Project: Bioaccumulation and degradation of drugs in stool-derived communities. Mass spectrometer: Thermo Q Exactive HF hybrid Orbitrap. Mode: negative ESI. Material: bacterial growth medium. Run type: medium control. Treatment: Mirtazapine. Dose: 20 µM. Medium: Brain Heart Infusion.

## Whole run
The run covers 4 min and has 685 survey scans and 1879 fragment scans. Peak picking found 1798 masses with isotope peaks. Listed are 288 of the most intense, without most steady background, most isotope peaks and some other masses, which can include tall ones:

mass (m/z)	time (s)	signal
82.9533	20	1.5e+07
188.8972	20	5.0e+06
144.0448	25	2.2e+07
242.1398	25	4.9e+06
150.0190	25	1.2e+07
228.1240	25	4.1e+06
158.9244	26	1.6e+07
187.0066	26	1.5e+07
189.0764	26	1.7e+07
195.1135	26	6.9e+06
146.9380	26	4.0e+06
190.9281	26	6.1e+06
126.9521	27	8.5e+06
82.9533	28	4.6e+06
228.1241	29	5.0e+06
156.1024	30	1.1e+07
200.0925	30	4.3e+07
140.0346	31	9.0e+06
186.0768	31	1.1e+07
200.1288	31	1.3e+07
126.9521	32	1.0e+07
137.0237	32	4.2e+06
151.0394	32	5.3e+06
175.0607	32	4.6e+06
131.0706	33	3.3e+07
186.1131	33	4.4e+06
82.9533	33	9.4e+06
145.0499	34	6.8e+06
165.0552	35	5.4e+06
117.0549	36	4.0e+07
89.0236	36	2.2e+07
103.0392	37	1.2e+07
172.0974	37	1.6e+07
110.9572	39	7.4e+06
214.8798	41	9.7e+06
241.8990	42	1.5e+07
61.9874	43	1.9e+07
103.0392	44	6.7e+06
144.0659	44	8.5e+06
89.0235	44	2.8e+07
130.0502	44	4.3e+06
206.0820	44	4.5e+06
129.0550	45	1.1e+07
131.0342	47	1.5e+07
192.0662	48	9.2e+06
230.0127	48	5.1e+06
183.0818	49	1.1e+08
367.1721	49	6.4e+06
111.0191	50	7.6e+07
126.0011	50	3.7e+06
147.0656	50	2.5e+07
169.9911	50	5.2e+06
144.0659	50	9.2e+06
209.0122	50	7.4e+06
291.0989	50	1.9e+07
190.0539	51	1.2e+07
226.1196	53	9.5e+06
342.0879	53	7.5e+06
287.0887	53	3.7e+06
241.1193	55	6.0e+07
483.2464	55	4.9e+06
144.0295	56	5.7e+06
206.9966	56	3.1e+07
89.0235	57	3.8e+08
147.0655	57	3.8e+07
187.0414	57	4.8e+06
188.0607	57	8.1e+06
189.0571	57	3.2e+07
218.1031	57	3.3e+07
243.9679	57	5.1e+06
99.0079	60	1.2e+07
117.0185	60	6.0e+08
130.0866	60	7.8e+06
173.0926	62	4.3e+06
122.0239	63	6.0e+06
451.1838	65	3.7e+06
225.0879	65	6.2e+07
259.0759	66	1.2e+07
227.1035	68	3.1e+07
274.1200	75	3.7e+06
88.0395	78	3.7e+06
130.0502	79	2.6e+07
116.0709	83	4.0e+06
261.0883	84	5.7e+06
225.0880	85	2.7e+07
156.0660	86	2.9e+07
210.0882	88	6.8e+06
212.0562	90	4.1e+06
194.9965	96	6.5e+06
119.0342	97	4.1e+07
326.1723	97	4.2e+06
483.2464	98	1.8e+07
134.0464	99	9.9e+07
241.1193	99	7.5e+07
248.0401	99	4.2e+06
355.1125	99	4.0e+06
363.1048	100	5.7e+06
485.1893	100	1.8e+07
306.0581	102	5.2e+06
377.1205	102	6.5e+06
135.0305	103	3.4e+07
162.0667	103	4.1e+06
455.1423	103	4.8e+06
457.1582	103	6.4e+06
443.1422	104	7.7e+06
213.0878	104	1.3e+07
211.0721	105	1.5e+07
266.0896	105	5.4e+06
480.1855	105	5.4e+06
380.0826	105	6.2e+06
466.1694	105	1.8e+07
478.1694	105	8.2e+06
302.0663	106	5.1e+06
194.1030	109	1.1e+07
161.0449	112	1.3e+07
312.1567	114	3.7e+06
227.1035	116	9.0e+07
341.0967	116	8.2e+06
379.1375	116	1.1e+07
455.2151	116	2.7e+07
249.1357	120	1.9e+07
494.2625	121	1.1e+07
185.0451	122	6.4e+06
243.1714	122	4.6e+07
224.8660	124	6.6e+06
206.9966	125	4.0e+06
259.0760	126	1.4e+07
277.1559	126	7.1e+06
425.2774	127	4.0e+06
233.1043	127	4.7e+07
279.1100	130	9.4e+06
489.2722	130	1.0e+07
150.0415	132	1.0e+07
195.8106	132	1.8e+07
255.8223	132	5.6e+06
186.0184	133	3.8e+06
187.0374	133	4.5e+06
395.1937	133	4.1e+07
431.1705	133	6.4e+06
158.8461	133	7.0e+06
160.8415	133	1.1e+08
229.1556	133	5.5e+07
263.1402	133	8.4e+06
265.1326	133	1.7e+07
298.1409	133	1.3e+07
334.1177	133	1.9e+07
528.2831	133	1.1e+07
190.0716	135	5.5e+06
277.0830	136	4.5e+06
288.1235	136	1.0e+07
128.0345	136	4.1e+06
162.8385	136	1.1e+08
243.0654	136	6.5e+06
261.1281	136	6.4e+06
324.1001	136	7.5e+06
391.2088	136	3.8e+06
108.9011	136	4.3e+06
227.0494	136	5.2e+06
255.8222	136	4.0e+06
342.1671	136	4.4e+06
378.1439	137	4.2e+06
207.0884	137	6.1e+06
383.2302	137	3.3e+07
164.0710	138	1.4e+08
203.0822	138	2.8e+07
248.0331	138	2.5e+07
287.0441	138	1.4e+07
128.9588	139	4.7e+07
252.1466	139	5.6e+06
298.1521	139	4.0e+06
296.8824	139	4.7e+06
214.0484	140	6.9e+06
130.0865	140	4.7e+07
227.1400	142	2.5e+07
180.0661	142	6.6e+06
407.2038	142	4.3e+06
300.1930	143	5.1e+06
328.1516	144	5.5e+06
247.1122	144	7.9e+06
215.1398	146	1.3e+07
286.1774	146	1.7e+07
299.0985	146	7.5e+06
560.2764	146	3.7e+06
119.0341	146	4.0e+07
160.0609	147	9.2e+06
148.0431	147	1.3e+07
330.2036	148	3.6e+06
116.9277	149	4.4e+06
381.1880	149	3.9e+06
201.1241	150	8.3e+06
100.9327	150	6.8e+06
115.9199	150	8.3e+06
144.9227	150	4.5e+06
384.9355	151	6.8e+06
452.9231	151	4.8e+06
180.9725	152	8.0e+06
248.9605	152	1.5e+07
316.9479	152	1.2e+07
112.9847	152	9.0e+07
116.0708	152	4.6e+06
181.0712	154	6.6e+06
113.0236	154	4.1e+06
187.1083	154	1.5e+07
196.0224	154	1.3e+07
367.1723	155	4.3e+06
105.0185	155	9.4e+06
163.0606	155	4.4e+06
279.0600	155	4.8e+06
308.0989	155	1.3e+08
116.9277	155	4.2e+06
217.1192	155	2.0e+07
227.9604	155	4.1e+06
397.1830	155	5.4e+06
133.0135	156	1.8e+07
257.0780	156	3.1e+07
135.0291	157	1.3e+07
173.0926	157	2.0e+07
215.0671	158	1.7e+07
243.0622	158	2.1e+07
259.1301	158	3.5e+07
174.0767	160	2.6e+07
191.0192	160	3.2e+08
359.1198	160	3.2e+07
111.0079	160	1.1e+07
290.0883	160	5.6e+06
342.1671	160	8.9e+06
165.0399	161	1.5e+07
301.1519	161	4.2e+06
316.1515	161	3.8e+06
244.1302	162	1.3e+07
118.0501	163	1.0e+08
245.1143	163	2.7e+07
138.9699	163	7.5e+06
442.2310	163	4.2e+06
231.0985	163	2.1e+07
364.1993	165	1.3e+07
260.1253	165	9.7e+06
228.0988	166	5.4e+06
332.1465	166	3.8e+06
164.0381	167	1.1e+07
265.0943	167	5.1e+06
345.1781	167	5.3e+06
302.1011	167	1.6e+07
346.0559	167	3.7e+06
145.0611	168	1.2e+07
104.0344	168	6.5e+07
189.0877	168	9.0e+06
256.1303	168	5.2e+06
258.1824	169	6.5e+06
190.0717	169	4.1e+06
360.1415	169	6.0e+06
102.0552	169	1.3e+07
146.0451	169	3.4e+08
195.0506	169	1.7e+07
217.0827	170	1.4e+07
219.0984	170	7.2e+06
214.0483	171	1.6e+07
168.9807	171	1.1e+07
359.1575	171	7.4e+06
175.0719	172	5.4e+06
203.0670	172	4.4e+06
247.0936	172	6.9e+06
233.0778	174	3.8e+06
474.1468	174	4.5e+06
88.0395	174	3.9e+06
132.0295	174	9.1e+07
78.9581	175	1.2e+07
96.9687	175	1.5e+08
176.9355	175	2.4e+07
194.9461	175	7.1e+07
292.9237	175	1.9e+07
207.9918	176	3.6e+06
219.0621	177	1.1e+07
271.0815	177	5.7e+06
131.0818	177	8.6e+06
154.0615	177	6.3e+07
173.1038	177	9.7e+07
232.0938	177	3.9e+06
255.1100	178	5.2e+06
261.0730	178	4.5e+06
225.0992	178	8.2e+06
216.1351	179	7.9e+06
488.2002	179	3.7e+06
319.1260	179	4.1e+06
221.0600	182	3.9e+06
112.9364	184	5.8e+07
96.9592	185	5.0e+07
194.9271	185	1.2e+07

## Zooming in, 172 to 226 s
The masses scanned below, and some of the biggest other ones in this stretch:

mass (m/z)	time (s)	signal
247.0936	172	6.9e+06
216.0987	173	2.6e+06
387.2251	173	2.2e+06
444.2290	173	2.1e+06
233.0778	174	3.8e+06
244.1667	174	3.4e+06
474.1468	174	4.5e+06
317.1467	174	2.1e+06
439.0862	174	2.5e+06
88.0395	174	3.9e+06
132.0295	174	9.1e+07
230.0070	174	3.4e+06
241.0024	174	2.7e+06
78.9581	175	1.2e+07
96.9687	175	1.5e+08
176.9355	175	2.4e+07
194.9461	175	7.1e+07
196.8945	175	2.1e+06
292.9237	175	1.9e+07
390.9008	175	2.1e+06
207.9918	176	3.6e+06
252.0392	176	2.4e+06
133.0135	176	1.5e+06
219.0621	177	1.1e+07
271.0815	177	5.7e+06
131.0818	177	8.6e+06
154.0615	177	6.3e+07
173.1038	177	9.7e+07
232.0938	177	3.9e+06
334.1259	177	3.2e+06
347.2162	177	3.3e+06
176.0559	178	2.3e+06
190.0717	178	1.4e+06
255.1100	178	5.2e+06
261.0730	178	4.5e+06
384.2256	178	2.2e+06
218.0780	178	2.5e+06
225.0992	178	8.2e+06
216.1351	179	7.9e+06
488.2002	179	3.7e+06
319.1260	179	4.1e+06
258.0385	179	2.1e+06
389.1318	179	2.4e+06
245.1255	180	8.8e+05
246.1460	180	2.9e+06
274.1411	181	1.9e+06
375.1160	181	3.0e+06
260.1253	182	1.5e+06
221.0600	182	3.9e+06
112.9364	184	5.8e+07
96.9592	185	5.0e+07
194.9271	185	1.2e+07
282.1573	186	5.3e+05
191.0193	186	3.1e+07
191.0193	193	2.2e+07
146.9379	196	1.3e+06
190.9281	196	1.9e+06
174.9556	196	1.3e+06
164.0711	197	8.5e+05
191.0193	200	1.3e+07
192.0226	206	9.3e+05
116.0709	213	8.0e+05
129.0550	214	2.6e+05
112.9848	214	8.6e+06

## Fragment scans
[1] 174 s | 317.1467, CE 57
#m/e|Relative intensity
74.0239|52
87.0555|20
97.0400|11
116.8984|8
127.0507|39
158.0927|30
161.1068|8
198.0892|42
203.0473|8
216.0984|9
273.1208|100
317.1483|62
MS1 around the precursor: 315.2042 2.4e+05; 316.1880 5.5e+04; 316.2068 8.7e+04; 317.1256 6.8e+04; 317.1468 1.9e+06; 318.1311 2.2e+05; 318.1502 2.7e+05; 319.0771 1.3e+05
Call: Likely formula C12H22N4O6 ([M-H]-, ion C12H21N4O6-).
Peak formulas, by exact mass: m/z 74.0239 C2H4NO2- | m/z 87.0555 C3H7N2O- | m/z 97.0400 C4H5N2O- | m/z 127.0507 C5H7N2O2- | m/z 158.0927 C6H12N3O2- | m/z 161.1068 C10H13N2- | m/z 216.0984 C8H14N3O4- | m/z 273.1208 C10H17N4O5-
Possible structures for C12H22N4O6 [M-H]- (probability): Ala-Gln-Thr, CC(N)C(=O)NC(CCC(N)=O)C(=O)NC(C(=O)O)C(C)O: 0.07 | Gln-Ala-Thr, CC(NC(=O)C(N)CCC(N)=O)C(=O)NC(C(=O)O)C(C)O: 0.03 | none of these: 0.90

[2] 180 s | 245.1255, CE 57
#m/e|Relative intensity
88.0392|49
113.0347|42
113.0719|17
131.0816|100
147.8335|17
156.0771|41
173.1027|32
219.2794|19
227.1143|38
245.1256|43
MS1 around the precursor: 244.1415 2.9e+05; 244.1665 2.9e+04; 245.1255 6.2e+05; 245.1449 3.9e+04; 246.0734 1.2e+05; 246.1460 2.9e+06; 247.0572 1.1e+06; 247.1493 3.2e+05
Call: Likely formula C9H18N4O4 ([M-H]-, ion C9H17N4O4-). Likely class: Carboxylic acids and derivatives.
Peak formulas, by exact mass: m/z 88.0392 C3H6NO2- | m/z 113.0347 C4H5N2O2- | m/z 113.0719 C5H9N2O- | m/z 131.0816 C5H11N2O2- | m/z 156.0771 C6H10N3O2- | m/z 173.1027 C6H13N4O2- | m/z 227.1143 C9H15N4O3- | m/z 245.1256 C9H17N4O4- (precursor)
Possible structures for C9H18N4O4 [M-H]- (probability): N-omega-carboxyethyl-arginine, CC(NC(N)=NCCCC(N)C(=O)O)C(=O)O: 0.11 | N=C(NCCCC(N)C(=O)O)NCCC(=O)O (in silico): 0.05 | CC(O)C(=O)NC(N)=NCCCC(N)C(=O)O (in silico): 0.04 | none of these: 0.80

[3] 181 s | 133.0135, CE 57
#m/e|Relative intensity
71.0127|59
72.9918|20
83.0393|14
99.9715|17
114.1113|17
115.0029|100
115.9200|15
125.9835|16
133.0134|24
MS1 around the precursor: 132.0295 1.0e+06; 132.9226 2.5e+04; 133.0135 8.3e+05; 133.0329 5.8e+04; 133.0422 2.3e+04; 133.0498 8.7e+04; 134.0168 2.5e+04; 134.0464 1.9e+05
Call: Composition C4H5O5-; not identified further.
Peak formulas, by exact mass: m/z 71.0127 C3H3O2- | m/z 72.9918 C2HO3- | m/z 115.0029 C4H3O4- | m/z 133.0134 C4H5O5- (precursor)

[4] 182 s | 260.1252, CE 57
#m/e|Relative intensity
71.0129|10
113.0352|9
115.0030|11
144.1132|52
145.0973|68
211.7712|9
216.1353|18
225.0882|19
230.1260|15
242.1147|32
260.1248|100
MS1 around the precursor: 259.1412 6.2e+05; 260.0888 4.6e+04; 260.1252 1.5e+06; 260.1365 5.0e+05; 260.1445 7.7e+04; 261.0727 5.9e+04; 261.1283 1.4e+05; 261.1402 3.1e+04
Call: Likely formula C10H19N3O5 ([M-H]-, ion C10H18N3O5-). Likely class: Carboxylic acids and derivatives.
Peak formulas, by exact mass: m/z 71.0129 C3H3O2- | m/z 113.0352 C4H5N2O2- | m/z 115.0030 C4H3O4- | m/z 144.1132 C6H14N3O- | m/z 145.0973 C6H13N2O2- | m/z 216.1353 C9H18N3O3- | m/z 225.0882 C10H13N2O4- | m/z 242.1147 C10H16N3O4- | m/z 260.1248 C10H18N3O5- (precursor)

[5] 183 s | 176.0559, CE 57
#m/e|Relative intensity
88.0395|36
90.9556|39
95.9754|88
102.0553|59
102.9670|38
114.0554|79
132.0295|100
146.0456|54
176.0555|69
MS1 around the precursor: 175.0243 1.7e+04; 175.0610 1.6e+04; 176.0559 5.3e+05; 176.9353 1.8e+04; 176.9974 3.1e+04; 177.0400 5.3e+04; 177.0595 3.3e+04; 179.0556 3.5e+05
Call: Composition C6H10NO5-; not identified further. Likely class: Carboxylic acids and derivatives.
Peak formulas, by exact mass: m/z 88.0395 C3H6NO2- | m/z 102.0553 C4H8NO2- | m/z 114.0554 C5H8NO2- | m/z 132.0295 C4H6NO4- | m/z 146.0456 C5H8NO4- | m/z 176.0555 C6H10NO5- (precursor)

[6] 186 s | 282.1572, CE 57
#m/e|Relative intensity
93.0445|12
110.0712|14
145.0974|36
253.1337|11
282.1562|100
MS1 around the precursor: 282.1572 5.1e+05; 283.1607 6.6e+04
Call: Likely formula C12H21N5O3 ([M-H]-, ion C12H20N5O3-).
Peak formulas, by exact mass: m/z 93.0445 C5H5N2- | m/z 110.0712 C5H8N3- | m/z 145.0974 C6H13N2O2- | m/z 282.1562 C12H20N5O3- (precursor)
Possible structures for C12H21N5O3 [M-H]- (probability): Histidinyl-Lysine, NCCCCC(NC(=O)C(N)Cc1c[nH]cn1)C(=O)O: 0.11 | lysylhistidine, NCCCCC(N)C(=O)NC(Cc1cnc[nH]1)C(=O)O: 0.06 | NC(CCCCNC(=O)C(N)Cc1cnc[nH]1)C(=O)O (in silico): 0.03 | none of these: 0.80

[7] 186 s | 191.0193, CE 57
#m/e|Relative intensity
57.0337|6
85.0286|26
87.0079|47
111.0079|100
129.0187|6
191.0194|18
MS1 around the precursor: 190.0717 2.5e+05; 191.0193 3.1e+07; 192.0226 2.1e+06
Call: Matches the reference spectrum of Citric acid. Formula C6H8O7, ion [M-H]-, structure OC(=O)CC(O)(CC(=O)O)C(=O)O.
Peak formulas, by exact mass: m/z 57.0337 C3H5O- | m/z 85.0286 C4H5O2- | m/z 87.0079 C3H3O3- | m/z 111.0079 C5H3O3- | m/z 129.0187 C5H5O4- | m/z 191.0194 C6H7O7- (precursor)

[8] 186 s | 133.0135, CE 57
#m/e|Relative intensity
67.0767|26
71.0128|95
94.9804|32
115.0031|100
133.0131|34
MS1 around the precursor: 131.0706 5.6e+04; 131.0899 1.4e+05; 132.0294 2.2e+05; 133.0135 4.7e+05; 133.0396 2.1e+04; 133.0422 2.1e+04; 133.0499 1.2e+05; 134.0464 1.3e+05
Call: Composition C4H5O5-; not identified further.
Peak formulas, by exact mass: m/z 71.0128 C3H3O2- | m/z 115.0031 C4H3O4- | m/z 133.0131 C4H5O5- (precursor)

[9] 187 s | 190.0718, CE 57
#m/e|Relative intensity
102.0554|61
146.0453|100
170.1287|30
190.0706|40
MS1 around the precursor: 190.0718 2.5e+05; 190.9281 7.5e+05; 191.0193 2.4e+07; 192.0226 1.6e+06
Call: Composition C7H12NO5-; not identified further. Likely class: Carboxylic acids and derivatives.
Peak formulas, by exact mass: m/z 102.0554 C4H8NO2- | m/z 146.0453 C5H8NO4- | m/z 190.0706 C7H12NO5- (precursor)

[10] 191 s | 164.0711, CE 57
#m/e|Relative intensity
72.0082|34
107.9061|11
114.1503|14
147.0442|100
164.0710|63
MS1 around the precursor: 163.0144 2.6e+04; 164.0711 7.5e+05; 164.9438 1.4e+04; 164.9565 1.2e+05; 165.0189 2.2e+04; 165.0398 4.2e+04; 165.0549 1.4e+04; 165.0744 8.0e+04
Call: Likely formula C9H11NO2 ([M-H]-, ion C9H10NO2-).
Peak formulas, by exact mass: m/z 72.0082 C2H2NO2- | m/z 147.0442 C9H7O2- | m/z 164.0710 C9H10NO2- (precursor)
Possible structures for C9H11NO2 [M-H]- (probability): Phenylalanine, NC(Cc1ccccc1)C(=O)O: 0.39 | none of these: 0.61

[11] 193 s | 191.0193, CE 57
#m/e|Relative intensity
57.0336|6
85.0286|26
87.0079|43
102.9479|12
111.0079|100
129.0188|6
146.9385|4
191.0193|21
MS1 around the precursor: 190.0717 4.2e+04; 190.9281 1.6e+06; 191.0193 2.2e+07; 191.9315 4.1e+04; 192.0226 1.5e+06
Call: Citric acid, C6H8O7, [M-H]-, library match (level 2). SMILES O=C(O)CC(O)(CC(=O)O)C(=O)O. Class: Organic acids and derivatives > Carboxylic acids and derivatives.
Peak formulas, by exact mass: m/z 57.0336 C3H5O- | m/z 85.0286 C4H5O2- | m/z 87.0079 C3H3O3- | m/z 111.0079 C5H3O3- | m/z 129.0188 C5H5O4- | m/z 191.0193 C6H7O7- (precursor)

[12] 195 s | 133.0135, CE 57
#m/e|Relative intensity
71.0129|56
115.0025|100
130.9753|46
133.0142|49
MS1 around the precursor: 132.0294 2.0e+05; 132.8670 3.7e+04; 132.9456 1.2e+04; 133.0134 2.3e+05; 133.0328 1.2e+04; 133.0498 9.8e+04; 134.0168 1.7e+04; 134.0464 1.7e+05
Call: Composition C4H5O5-; not identified further.
Peak formulas, by exact mass: m/z 71.0129 C3H3O2- | m/z 115.0025 C4H3O4- | m/z 133.0142 C4H5O5- (precursor)

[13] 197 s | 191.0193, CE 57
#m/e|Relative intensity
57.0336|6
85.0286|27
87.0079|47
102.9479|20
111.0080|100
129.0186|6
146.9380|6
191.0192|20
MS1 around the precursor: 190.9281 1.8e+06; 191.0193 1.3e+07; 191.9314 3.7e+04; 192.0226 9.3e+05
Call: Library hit: Citric acid; C6H8O7; [M-H]-; O=C(O)CC(O)(CC(=O)O)C(=O)O. Stereochemistry is not determined.
Peak formulas, by exact mass: m/z 57.0336 C3H5O- | m/z 85.0286 C4H5O2- | m/z 87.0079 C3H3O3- | m/z 111.0080 C5H3O3- | m/z 129.0186 C5H5O4- | m/z 191.0192 C6H7O7- (precursor)

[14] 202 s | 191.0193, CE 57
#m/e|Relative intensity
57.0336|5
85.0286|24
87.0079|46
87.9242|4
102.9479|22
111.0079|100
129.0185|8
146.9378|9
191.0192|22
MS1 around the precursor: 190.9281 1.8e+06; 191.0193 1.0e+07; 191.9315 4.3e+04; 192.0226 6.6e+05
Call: C6H8O7, seen as [M-H]-. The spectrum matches Citric acid, O=C(O)CC(O)(CC(=O)O)C(=O)O (MSI level 2). Compound class: Organic acids and derivatives > Carboxylic acids and derivatives.
Peak formulas, by exact mass: m/z 57.0336 C3H5O- | m/z 85.0286 C4H5O2- | m/z 87.0079 C3H3O3- | m/z 111.0079 C5H3O3- | m/z 129.0185 C5H5O4- | m/z 191.0192 C6H7O7- (precursor)

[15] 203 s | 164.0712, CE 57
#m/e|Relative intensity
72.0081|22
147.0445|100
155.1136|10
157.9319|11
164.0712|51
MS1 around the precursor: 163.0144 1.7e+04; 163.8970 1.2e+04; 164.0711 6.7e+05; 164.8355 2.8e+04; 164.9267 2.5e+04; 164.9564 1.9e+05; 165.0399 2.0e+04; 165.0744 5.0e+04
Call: Likely formula C9H11NO2 ([M-H]-, ion C9H10NO2-).
Peak formulas, by exact mass: m/z 72.0081 C2H2NO2- | m/z 147.0445 C9H7O2- | m/z 164.0712 C9H10NO2- (precursor)
Possible structures for C9H11NO2 [M-H]- (probability): Phenylalanine, NC(Cc1ccccc1)C(=O)O: 0.41 | none of these: 0.59

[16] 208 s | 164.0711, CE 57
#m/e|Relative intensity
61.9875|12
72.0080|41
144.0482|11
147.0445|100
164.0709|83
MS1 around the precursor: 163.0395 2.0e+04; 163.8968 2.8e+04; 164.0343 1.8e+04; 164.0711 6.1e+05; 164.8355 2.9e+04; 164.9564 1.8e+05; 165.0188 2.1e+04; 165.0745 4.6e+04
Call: Composition C9H10NO2-; not identified further. Likely class: Carboxylic acids and derivatives.
Peak formulas, by exact mass: m/z 72.0080 C2H2NO2- | m/z 147.0445 C9H7O2- | m/z 164.0709 C9H10NO2- (precursor)

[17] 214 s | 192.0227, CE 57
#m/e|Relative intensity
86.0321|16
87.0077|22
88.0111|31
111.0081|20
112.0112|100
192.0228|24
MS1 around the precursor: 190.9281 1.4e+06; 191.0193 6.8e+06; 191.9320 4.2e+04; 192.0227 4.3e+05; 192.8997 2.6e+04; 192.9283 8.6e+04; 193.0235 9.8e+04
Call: Best ion formula, uncertain: C6H7O7-. The selected precursor is its M+1 isotope peak.

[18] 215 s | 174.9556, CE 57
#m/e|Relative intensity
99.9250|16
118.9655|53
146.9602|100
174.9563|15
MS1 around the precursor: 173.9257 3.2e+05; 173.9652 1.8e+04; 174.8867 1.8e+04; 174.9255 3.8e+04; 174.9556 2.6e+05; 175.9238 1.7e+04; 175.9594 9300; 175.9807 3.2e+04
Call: Reads as calcium adduct ion (CaC3H3O6-).

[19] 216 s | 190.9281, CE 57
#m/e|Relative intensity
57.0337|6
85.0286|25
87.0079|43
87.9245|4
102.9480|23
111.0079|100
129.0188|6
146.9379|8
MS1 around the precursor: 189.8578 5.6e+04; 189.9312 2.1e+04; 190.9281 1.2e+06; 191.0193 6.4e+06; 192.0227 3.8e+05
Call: Reads as inorganic or metal-containing ion. A better scan would help confirm this. The spectrum may be mixed.

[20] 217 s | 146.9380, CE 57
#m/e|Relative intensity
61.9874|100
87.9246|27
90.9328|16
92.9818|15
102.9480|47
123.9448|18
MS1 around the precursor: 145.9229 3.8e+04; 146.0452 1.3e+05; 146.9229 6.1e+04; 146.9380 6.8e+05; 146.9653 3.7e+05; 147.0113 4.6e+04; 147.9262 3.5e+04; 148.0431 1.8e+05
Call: Reads as inorganic or metal-containing ion.

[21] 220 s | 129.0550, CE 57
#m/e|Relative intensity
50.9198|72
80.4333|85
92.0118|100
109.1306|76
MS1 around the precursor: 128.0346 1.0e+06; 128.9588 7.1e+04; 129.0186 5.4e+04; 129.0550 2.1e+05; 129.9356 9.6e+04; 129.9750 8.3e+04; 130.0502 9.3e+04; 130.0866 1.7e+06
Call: Best ion formula, uncertain: C6H9O3-. Some main peaks are unassigned, so the spectrum may be mixed. The spectrum may be mixed.

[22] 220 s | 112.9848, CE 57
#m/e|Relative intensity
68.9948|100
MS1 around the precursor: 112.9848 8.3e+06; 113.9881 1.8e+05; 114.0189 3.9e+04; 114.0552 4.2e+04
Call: Likely Trifluoroacetic acid, O=C(O)C(F)(F)F (C2HF3O2, [M-H]-). Likely class: Carboxylic acids and derivatives. A better scan would help confirm this.
Peak formulas, by exact mass: m/z 68.9948 CF3-
Possible structures for C2HF3O2 [M-H]- (probability): Trifluoroacetic acid, O=C(O)C(F)(F)F: 0.77 | none of these: 0.23

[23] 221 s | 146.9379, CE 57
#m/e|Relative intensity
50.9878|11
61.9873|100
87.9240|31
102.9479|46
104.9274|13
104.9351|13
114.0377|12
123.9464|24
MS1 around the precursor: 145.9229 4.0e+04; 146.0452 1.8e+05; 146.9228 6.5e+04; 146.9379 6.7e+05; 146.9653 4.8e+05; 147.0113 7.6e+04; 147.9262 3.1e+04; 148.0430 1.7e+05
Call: Reads as inorganic or metal-containing ion. The spectrum may be mixed.

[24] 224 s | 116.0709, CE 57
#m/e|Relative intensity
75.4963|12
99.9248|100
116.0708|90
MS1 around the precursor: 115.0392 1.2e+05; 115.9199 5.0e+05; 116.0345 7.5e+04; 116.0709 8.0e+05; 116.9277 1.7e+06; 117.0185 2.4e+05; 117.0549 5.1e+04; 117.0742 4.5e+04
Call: Composition C5H10NO2-; not identified further. A better scan would help confirm this.

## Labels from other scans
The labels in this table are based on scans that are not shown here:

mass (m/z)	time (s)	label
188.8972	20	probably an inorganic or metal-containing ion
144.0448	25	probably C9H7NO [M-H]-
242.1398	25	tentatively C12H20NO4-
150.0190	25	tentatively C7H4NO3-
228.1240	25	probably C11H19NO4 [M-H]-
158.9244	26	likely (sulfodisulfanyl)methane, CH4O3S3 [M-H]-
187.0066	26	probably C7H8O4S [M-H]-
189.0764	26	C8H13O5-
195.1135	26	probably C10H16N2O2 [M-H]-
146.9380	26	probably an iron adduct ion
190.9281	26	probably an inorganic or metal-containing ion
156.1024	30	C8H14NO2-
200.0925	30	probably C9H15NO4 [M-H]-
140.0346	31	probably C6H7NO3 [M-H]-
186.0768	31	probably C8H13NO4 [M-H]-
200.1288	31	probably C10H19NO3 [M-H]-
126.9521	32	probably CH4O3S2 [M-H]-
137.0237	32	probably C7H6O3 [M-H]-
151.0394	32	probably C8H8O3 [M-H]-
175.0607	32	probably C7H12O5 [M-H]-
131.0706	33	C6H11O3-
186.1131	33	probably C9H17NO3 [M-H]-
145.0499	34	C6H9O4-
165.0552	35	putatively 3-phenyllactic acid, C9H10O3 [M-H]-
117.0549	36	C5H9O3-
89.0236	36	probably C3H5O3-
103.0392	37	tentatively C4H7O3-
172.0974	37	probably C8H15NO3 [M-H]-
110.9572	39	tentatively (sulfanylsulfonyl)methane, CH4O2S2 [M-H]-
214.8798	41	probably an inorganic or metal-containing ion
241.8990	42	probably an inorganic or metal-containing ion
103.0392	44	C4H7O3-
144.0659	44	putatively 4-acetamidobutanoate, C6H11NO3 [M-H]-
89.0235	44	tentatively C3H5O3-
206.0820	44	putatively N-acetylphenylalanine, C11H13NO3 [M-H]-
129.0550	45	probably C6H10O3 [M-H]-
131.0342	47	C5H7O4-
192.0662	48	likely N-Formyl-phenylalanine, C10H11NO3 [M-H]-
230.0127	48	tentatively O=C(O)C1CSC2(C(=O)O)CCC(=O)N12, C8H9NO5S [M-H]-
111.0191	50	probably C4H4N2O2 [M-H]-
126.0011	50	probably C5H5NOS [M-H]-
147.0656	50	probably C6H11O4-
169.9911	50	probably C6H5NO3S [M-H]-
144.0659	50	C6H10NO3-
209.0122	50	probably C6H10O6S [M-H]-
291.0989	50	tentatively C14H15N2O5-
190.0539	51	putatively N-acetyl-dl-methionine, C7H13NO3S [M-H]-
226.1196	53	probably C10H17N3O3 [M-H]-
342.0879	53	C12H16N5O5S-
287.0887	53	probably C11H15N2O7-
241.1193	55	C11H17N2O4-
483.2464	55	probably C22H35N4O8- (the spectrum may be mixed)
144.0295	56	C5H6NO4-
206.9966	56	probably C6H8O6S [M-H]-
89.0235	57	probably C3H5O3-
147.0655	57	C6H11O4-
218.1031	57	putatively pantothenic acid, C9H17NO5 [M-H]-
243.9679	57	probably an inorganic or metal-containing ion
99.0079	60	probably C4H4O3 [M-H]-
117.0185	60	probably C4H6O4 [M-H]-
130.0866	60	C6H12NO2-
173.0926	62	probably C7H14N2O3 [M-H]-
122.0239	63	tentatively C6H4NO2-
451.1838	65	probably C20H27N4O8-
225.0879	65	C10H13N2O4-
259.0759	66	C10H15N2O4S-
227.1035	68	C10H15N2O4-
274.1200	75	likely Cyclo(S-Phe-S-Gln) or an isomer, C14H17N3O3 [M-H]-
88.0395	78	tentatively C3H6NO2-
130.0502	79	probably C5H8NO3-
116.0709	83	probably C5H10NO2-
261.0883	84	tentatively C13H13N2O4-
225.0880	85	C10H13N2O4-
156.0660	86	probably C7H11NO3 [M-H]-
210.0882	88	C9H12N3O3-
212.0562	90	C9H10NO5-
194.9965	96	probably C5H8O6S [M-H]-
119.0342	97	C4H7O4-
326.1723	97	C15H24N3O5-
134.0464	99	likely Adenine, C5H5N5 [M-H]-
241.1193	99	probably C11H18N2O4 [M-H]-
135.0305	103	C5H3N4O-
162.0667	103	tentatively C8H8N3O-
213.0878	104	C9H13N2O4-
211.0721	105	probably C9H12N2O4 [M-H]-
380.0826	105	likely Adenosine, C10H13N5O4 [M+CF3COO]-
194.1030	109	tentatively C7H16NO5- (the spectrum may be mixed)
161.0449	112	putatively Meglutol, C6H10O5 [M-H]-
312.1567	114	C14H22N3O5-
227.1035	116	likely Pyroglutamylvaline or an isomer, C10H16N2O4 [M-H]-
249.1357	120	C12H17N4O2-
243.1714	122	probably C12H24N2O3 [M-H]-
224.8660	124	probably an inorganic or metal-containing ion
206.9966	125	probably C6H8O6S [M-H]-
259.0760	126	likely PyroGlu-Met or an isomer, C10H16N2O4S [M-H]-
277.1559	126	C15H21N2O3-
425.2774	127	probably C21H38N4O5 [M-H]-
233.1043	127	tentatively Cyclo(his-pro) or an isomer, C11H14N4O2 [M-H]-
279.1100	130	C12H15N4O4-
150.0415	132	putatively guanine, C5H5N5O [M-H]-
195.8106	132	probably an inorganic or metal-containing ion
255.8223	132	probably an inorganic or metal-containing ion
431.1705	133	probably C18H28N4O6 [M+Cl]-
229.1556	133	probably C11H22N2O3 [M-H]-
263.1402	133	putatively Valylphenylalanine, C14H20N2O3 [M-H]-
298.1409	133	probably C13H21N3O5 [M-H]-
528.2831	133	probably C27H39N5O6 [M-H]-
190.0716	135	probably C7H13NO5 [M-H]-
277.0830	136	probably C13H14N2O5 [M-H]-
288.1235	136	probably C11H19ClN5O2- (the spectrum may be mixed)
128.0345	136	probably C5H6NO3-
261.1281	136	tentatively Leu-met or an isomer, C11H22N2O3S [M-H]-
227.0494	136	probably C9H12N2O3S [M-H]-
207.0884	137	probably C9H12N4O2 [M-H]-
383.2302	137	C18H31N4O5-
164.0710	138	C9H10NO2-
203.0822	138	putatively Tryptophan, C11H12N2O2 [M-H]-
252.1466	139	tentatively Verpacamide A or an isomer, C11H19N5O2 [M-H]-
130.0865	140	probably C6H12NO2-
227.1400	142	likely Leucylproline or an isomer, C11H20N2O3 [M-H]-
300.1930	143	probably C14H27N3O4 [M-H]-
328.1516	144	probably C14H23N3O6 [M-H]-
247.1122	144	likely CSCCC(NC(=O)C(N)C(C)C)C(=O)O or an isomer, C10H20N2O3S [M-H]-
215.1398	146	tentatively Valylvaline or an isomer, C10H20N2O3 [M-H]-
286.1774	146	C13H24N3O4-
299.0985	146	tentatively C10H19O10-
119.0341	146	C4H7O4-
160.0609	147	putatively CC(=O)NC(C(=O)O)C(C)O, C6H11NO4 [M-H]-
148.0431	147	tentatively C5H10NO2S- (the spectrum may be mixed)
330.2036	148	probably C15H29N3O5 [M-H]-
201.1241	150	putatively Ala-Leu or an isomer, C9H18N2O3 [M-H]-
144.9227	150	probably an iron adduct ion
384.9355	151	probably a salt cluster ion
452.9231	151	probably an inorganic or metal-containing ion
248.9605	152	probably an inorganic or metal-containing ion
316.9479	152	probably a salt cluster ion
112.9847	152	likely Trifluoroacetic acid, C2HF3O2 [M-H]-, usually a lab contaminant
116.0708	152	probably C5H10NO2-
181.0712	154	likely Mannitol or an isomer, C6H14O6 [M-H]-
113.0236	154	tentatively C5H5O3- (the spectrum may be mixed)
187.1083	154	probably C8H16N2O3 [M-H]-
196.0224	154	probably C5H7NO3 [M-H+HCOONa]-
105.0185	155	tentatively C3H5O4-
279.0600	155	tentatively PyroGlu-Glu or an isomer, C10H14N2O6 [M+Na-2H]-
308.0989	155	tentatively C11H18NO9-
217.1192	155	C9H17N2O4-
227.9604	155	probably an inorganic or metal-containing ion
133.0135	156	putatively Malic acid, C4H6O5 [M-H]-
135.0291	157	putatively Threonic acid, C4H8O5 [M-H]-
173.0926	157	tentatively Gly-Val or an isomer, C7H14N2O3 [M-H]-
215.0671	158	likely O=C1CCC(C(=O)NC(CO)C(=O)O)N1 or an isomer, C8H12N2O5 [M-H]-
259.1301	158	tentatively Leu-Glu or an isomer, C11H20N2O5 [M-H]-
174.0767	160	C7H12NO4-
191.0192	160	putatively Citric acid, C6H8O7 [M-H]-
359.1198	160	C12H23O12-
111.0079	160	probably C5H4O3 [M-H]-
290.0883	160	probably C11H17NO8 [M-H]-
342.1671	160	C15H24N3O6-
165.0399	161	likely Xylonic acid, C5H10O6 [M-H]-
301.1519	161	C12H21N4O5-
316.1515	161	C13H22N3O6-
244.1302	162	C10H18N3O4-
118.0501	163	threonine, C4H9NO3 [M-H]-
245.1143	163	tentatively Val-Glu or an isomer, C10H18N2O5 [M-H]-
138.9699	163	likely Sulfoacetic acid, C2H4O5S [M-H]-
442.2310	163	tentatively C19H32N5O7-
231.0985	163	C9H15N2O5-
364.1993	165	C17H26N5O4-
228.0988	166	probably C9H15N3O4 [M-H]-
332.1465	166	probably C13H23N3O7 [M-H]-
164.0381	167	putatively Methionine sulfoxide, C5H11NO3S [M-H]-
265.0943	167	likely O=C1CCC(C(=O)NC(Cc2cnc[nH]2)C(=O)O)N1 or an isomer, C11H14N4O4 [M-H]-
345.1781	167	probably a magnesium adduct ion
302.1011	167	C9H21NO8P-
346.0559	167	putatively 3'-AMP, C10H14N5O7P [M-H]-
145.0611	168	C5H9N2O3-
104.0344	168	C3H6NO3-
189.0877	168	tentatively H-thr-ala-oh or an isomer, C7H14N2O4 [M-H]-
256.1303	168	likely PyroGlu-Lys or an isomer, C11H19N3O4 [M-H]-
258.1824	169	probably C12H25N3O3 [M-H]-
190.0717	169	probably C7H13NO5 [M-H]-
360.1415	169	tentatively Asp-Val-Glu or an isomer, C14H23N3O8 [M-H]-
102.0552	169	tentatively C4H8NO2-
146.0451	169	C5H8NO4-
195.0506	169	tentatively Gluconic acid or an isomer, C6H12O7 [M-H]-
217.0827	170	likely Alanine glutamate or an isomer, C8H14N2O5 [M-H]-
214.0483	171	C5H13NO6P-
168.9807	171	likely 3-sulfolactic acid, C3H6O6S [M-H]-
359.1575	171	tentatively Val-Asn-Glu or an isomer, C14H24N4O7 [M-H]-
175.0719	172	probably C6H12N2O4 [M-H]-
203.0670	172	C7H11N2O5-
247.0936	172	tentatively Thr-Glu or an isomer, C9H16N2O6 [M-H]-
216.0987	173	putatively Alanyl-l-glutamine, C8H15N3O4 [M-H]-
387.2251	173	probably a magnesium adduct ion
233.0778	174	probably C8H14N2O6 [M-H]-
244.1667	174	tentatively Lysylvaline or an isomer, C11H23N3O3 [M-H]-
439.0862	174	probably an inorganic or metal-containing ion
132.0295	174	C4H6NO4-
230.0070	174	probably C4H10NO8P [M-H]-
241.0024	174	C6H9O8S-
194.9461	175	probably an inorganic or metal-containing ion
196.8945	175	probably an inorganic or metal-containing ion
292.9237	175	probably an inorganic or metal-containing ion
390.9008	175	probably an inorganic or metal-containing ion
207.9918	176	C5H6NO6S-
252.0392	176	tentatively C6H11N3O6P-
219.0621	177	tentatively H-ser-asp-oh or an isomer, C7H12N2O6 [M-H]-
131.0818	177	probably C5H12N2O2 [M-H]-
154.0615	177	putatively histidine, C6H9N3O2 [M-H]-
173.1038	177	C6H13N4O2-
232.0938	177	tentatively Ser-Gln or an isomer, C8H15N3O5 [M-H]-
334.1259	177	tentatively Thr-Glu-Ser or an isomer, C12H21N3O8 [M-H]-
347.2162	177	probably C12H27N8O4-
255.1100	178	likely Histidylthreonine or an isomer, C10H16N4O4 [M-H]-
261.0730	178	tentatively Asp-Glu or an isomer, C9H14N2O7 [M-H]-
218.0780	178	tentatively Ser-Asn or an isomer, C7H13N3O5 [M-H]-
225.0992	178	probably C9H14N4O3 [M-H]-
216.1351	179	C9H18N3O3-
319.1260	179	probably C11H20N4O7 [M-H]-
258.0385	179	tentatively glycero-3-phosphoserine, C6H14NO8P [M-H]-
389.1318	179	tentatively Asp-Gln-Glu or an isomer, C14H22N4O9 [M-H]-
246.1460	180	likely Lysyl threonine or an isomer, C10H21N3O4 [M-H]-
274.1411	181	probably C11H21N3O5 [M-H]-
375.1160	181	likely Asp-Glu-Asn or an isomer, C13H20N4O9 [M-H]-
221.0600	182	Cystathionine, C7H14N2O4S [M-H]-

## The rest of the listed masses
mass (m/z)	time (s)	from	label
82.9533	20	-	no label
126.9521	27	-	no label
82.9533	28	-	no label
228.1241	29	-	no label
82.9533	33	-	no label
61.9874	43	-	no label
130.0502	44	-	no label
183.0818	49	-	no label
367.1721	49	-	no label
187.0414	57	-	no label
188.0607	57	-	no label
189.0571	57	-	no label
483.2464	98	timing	probably [2M-H]- of the molecule that gives 241.1193 (C11H18N2O4)
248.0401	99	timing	probably [M+CF3COO]- of the molecule that gives 134.0464 (likely Adenine)
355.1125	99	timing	probably [M+CF3COO]- of the molecule that gives 241.1193 (C11H18N2O4)
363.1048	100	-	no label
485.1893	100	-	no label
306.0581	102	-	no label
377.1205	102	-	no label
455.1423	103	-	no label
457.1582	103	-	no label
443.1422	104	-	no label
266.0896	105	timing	probably [M-H]- of the molecule that gives 380.0826 (likely Adenosine)
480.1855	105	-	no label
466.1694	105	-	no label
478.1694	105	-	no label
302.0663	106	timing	probably [M+Cl]- of the molecule that gives 380.0826 (likely Adenosine)
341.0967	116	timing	probably [M+CF3COO]- of the molecule that gives 227.1035 (likely Pyroglutamylvaline or an isomer)
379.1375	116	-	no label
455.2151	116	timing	probably [2M-H]- of the molecule that gives 227.1035 (likely Pyroglutamylvaline or an isomer)
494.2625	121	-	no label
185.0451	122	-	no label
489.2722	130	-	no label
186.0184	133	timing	probably [M+Cl]- of the molecule that gives 150.0415 (putatively guanine)
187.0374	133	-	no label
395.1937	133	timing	probably [M-H]- of the molecule that gives 431.1705 (C18H28N4O6)
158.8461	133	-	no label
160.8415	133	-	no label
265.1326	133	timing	probably [M+Cl]- of the molecule that gives 229.1556 (C11H22N2O3)
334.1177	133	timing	probably [M+Cl]- of the molecule that gives 298.1409 (C13H21N3O5)
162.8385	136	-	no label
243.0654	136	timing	probably [M+Cl]- of the molecule that gives 207.0884 (C9H12N4O2)
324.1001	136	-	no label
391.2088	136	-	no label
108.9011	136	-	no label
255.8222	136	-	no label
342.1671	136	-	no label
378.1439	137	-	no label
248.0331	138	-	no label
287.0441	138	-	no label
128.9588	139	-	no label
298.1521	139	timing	probably [M+HCOO]- of the molecule that gives 252.1466 (tentatively Verpacamide A or an isomer)
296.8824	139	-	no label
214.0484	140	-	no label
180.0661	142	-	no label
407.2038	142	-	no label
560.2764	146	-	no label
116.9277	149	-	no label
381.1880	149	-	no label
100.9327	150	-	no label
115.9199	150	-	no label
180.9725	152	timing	probably [M-H+HCOONa]- of the molecule that gives 112.9847 (likely Trifluoroacetic acid), usually a lab contaminant
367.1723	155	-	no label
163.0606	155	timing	probably [M-H-H2O]- of the molecule that gives 181.0712 (likely Mannitol or an isomer)
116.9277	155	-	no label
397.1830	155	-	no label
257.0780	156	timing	probably [M-H]- of the molecule that gives 279.0600 (tentatively PyroGlu-Glu or an isomer)
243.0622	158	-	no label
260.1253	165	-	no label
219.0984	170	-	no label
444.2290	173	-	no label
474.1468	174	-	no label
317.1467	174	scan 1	probably C12H22N4O6 [M-H]-
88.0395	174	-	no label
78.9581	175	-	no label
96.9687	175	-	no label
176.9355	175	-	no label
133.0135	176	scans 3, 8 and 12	C4H5O5-
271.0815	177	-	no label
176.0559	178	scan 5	C6H10NO5-
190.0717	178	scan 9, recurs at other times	C7H12NO5- (perhaps background, or a peak's tail)
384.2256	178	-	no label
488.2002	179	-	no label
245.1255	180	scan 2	probably C9H18N4O4 [M-H]-
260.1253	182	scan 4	probably C10H19N3O5 [M-H]-
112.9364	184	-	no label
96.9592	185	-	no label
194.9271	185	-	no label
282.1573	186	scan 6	probably C12H21N5O3 [M-H]-
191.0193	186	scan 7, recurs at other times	putatively Citric acid, C6H8O7 [M-H]- (perhaps background, or a peak's tail)
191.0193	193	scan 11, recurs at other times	putatively Citric acid, C6H8O7 [M-H]- (perhaps background, or a peak's tail)
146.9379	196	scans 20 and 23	probably an inorganic or metal-containing ion
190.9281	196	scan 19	probably an inorganic or metal-containing ion
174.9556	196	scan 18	probably a calcium adduct ion
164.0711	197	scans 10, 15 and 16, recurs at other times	probably C9H11NO2 [M-H]- (perhaps background, or a peak's tail)
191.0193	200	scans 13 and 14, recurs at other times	putatively Citric acid, C6H8O7 [M-H]- (perhaps background, or a peak's tail)
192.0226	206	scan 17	perhaps an isotope peak of C6H7O7-
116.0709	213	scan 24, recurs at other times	probably C5H10NO2- (perhaps background, or a peak's tail)
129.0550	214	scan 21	tentatively C6H9O3- (the spectrum may be mixed)
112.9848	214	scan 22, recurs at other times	likely Trifluoroacetic acid, C2HF3O2 [M-H]-, usually a lab contaminant (perhaps background, or a peak's tail)

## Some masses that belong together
- At 99 s, 2 masses probably come from one molecule, likely Adenine (C5H5N5): 134.0464 [M-H]- and 248.0401 [M+CF3COO]-.
- At 99 s, 3 masses probably come from one molecule, C11H18N2O4: 241.1193 [M-H]-, 355.1125 [M+CF3COO]- and 483.2464 [2M-H]-.
- At 105 s, 3 masses probably come from one molecule, likely Adenosine (C10H13N5O4): 380.0826 [M+CF3COO]-, 266.0896 [M-H]- and 302.0663 [M+Cl]-.
- At 116 s, 3 masses probably come from one molecule, likely Pyroglutamylvaline or an isomer (C10H16N2O4): 227.1035 [M-H]-, 341.0967 [M+CF3COO]- and 455.2151 [2M-H]-.
- At 132 s, 2 masses probably come from one molecule, putatively guanine (C5H5N5O): 150.0415 [M-H]- and 186.0184 [M+Cl]-.
- At 133 s, 2 masses probably come from one molecule, C18H28N4O6: 431.1705 [M+Cl]- and 395.1937 [M-H]-.
- At 133 s, 2 masses probably come from one molecule, C11H22N2O3: 229.1556 [M-H]- and 265.1326 [M+Cl]-.
- At 133 s, 2 masses probably come from one molecule, C13H21N3O5: 298.1409 [M-H]- and 334.1177 [M+Cl]-.
- At 137 s, 2 masses probably come from one molecule, C9H12N4O2: 207.0884 [M-H]- and 243.0654 [M+Cl]-.
- At 139 s, 2 masses probably come from one molecule, tentatively Verpacamide A or an isomer (C11H19N5O2): 252.1466 [M-H]- and 298.1521 [M+HCOO]-.
- At 152 s, 2 masses probably come from one molecule, likely Trifluoroacetic acid (C2HF3O2), usually a lab contaminant: 112.9847 [M-H]- and 180.9725 [M-H+HCOONa]-.
- At 154 s, 2 masses probably come from one molecule, likely Mannitol or an isomer (C6H14O6): 181.0712 [M-H]- and 163.0606 [M-H-H2O]-.
- At 155 s, 2 masses probably come from one molecule, tentatively PyroGlu-Glu or an isomer (C10H14N2O6): 279.0600 [M+Na-2H]- and 257.0780 [M-H]-.